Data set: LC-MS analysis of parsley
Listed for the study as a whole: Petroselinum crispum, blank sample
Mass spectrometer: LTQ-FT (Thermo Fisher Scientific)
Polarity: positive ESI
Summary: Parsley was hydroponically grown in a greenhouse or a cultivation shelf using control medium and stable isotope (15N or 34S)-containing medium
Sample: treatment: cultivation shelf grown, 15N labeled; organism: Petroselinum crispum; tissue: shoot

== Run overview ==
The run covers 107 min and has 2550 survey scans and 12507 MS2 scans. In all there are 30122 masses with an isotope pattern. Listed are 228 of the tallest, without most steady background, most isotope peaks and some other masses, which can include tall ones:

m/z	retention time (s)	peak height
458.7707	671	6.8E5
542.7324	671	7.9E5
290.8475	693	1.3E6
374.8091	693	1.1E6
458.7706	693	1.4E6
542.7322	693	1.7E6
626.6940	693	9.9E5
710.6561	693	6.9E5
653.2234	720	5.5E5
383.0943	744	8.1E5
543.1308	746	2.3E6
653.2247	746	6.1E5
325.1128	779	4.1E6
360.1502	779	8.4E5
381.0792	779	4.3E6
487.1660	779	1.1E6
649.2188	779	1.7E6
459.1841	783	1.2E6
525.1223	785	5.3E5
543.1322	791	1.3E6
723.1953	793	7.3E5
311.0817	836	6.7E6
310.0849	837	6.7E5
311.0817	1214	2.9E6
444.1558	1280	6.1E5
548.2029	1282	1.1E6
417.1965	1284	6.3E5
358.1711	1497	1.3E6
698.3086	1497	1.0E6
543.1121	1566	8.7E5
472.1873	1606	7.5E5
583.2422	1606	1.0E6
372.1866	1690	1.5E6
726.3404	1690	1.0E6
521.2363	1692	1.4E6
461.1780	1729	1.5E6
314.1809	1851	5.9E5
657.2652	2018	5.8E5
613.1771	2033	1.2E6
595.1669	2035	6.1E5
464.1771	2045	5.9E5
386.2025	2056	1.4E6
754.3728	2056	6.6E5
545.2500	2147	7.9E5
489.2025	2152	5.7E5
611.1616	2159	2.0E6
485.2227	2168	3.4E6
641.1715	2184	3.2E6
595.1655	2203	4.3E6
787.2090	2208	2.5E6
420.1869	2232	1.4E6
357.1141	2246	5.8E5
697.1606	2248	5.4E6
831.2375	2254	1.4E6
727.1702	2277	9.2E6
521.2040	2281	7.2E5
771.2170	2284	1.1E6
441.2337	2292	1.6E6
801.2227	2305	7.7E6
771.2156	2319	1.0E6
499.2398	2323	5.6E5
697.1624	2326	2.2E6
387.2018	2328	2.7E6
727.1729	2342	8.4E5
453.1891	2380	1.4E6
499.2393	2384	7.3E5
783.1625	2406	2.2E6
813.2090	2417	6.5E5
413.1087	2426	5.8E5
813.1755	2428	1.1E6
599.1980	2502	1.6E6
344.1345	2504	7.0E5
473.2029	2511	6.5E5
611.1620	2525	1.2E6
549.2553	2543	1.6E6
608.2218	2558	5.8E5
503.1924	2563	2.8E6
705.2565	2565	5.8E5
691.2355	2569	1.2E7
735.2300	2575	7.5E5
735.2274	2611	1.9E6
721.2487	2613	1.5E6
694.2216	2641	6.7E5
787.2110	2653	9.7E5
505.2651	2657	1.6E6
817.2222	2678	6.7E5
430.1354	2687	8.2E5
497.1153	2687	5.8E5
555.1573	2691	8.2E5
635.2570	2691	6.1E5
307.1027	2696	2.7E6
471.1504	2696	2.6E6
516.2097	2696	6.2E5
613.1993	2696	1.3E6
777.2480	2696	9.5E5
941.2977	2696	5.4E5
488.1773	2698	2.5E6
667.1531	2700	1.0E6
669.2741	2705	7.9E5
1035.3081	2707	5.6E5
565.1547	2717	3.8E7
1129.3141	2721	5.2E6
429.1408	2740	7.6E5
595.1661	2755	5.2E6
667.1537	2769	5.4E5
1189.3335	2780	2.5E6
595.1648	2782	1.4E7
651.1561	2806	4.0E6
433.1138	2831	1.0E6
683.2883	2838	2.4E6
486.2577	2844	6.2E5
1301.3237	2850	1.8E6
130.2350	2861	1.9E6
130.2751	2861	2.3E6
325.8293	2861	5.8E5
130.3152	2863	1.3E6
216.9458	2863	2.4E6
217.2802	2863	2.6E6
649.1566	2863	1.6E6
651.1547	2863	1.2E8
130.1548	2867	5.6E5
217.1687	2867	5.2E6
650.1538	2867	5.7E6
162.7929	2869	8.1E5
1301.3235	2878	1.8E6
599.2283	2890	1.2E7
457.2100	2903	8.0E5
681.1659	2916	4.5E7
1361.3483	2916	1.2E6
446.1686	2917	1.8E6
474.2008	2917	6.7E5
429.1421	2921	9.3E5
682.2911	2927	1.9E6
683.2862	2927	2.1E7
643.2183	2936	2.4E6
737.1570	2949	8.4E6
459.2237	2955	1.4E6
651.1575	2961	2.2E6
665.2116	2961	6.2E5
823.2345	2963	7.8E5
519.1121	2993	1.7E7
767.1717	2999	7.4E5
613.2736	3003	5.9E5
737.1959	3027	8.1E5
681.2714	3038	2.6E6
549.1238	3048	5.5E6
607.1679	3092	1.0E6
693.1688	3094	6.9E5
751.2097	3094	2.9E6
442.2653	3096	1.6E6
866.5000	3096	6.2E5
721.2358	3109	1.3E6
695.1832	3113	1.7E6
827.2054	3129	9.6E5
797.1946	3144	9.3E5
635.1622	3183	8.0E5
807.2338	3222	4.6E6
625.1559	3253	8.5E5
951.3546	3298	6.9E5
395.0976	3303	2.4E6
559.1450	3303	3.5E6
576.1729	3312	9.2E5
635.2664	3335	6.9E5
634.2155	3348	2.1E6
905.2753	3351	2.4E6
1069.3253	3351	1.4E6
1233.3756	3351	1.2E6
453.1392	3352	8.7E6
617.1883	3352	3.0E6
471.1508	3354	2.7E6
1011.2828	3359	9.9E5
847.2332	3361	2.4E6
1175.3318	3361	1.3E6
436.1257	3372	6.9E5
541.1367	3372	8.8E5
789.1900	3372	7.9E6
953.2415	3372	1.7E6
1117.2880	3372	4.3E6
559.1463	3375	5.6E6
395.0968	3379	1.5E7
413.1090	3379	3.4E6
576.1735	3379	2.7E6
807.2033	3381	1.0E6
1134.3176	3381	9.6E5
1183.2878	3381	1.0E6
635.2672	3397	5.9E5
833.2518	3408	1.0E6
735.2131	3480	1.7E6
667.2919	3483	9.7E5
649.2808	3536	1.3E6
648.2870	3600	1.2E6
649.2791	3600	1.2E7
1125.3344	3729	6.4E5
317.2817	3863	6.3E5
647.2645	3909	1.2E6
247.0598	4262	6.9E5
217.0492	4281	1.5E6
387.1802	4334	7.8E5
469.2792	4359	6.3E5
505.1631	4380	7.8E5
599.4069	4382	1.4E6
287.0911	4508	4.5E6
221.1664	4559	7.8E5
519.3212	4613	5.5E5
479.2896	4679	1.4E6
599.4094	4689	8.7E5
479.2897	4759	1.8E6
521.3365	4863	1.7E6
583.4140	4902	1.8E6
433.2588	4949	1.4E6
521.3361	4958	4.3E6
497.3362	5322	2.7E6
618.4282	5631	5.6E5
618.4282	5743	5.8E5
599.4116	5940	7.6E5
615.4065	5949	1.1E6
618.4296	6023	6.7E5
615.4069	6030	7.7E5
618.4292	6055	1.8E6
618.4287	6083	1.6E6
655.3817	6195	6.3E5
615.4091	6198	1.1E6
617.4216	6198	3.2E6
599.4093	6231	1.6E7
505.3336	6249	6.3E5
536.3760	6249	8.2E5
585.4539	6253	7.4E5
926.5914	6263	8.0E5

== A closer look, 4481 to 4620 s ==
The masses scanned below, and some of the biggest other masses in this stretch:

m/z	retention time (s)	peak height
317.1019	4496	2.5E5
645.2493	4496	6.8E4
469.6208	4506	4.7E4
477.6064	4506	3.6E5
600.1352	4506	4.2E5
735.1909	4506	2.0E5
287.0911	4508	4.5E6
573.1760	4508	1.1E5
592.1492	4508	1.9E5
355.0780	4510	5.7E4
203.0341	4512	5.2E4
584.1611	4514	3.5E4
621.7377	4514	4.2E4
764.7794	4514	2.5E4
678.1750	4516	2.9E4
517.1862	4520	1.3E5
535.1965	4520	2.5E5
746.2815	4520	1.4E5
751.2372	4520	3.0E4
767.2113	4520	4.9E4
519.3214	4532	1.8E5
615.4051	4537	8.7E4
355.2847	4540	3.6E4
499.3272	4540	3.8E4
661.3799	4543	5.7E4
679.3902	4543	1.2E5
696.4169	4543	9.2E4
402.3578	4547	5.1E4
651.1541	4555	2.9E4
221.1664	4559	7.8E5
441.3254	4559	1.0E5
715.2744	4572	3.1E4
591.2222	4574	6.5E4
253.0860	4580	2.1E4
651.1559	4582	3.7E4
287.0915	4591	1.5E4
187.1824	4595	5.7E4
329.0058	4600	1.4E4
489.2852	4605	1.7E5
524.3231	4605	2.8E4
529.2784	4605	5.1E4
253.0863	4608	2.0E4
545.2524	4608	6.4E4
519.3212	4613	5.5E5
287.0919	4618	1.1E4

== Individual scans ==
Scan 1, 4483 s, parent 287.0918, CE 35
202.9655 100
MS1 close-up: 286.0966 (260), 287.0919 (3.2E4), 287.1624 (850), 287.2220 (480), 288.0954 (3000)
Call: Best ion formula, uncertain: C16H15O5+. A better scan would help confirm this. Some main peaks are unassigned, so the spectrum may be mixed.

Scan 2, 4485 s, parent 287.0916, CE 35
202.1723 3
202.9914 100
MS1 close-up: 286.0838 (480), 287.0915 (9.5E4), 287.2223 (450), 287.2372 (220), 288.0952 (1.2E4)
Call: Best ion formula, uncertain: C16H15O5+. A better scan would help confirm this. Some main peaks are unassigned, so the spectrum may be mixed.

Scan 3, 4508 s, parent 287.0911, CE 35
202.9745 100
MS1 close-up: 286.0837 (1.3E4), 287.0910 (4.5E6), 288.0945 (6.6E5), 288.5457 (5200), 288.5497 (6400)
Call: Best ion formula, uncertain: C16H15O5+. A better scan would help confirm this. Some main peaks are unassigned, so the spectrum may be mixed.

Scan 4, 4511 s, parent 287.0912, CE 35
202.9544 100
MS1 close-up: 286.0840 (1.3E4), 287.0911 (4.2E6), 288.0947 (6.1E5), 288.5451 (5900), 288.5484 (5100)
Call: Best ion formula, uncertain: C16H15O5+. A better scan would help confirm this. Some main peaks are unassigned, so the spectrum may be mixed.

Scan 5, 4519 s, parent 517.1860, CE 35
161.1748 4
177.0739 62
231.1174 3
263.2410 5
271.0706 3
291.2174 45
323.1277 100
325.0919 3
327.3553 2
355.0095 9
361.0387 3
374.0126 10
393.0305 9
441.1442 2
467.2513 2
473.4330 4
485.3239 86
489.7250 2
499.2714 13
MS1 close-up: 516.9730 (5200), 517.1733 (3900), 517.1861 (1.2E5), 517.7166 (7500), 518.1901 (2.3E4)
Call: [M+H]+ of C30H28O8; best candidate, uncertain: Rottlerin, CC(=O)c1c(O)c(C)c(O)c(Cc2c(O)c3c(c(C(=O)C=Cc4ccccc4)c2O)OC(C)(C)C=C3)c1O. Some main peaks are unassigned, so the spectrum may be mixed.

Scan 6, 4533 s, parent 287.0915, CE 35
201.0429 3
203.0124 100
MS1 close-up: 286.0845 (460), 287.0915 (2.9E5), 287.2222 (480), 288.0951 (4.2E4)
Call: Best ion formula, uncertain: C16H15O5+. A better scan would help confirm this.
Possible structures for C16H14O5 [M+H]+ (probability):
  Oxypeucedanin, CC1(C)OC1COc1c2ccoc2cc2oc(=O)ccc12: 0.19
  Pabulenol, C=C(C)C(O)COc1c2ccoc2cc2oc(=O)ccc12: 0.03
  something else: 0.78

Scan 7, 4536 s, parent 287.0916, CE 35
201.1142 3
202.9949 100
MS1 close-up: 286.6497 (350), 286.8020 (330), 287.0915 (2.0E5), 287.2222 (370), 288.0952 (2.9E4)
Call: Best ion formula, uncertain: C16H15O5+. A better scan would help confirm this. Some main peaks are unassigned, so the spectrum may be mixed.

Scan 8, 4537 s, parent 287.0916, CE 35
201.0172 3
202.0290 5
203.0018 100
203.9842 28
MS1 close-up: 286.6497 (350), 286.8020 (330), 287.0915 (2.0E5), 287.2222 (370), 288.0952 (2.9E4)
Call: Best ion formula, uncertain: C16H15O5+. A better scan would help confirm this. Some main peaks are unassigned, so the spectrum may be mixed.

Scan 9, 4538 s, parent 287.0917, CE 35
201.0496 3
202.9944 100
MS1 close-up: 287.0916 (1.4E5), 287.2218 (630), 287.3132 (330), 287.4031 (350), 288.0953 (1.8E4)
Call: Best ion formula, uncertain: C16H15O5+. A better scan would help confirm this. Some main peaks are unassigned, so the spectrum may be mixed.

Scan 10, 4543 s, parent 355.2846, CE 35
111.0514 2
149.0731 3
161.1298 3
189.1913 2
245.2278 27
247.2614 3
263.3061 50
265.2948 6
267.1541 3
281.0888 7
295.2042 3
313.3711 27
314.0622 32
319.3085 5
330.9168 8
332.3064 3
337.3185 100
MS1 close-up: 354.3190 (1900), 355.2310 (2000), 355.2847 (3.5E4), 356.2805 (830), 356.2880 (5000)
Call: Best ion formula, uncertain: C21H39O4+. Some main peaks are unassigned, so the spectrum may be mixed.

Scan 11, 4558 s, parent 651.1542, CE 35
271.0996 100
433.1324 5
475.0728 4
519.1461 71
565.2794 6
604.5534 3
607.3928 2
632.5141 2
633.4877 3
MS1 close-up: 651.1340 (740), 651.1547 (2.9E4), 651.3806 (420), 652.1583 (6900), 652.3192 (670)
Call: Formula candidates: C23H32N4O16P+ 0.21. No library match.

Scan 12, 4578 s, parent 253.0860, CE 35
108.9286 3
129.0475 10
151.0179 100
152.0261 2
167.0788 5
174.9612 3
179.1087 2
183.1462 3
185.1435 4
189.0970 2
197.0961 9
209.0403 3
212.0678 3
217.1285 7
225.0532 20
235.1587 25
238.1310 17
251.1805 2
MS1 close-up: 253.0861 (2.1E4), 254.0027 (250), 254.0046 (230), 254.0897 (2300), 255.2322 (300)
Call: Formula candidates: C16H13O3+ 0.12. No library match.

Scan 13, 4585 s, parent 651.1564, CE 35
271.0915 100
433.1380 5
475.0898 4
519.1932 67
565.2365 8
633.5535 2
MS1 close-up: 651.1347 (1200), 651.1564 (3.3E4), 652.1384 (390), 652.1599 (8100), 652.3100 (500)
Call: Formula candidates: C21H37N2O17P2+ 0.52. Top candidate: [M+H]+ of C21H36N2O17P2. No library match.

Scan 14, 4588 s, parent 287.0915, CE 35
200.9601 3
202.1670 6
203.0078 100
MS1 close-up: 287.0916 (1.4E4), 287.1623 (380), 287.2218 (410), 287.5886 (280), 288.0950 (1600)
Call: Best ion formula, uncertain: C16H15O5+. A better scan would help confirm this. Some main peaks are unassigned, so the spectrum may be mixed.

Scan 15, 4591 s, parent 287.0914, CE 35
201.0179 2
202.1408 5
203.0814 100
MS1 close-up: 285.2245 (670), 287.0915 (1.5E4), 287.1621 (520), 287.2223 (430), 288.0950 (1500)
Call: Best ion formula, uncertain: C16H15O5+. A better scan would help confirm this. Some main peaks are unassigned, so the spectrum may be mixed.

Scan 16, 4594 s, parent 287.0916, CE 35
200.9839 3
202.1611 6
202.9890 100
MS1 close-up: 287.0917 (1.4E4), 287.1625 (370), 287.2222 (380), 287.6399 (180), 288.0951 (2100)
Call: Best ion formula, uncertain: C16H15O5+. A better scan would help confirm this. Some main peaks are unassigned, so the spectrum may be mixed.

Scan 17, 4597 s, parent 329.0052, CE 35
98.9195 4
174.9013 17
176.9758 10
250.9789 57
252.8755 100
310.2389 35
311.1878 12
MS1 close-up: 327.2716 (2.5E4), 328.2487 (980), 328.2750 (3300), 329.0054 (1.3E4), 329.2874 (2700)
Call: Likely inorganic or metal-containing ion.

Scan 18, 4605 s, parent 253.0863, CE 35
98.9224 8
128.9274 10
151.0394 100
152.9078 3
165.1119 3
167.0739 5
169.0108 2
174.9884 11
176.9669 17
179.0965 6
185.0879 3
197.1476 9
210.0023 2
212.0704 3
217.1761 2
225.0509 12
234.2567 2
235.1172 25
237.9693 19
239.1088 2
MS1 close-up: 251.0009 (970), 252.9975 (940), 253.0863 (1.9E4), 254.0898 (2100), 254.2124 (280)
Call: Formula candidates: C16H13O3+ 0.11. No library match.

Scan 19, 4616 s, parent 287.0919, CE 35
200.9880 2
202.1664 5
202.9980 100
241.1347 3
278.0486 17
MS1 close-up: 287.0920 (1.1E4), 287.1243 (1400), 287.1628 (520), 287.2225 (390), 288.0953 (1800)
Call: Formula candidates: C16H15O5+ 0.74. Top candidate: [M+H]+ of C16H14O5. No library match.

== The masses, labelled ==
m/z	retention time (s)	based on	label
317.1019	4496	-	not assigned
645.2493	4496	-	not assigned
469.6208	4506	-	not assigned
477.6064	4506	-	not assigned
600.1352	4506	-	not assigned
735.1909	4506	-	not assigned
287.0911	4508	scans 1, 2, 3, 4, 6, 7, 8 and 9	tentatively C16H15O5+ (the spectrum may be mixed)
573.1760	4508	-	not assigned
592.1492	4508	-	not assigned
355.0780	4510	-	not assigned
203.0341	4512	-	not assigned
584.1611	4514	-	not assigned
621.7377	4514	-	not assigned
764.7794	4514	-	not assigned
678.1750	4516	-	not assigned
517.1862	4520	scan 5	tentatively Rottlerin, C30H28O8 [M+H]+ (the spectrum may be mixed)
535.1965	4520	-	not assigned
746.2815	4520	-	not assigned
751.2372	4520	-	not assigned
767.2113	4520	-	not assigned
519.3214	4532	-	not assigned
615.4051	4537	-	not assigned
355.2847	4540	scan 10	tentatively C21H39O4+ (the spectrum may be mixed)
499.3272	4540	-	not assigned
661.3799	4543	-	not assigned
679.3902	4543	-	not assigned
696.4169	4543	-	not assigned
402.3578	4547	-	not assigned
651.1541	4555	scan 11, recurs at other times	not assigned (perhaps background, or a peak's tail)
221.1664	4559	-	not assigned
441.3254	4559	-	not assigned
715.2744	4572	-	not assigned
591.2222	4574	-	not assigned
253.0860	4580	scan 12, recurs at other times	not assigned (perhaps background, or a peak's tail)
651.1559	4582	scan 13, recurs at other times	not assigned (perhaps background, or a peak's tail)
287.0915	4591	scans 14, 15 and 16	tentatively C16H15O5+ (the spectrum may be mixed)
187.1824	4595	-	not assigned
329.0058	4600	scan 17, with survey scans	probably an isotope peak of 327.0086
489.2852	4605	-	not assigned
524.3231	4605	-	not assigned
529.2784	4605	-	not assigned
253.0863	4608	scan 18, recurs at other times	not assigned (perhaps background, or a peak's tail)
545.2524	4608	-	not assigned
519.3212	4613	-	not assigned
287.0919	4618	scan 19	not assigned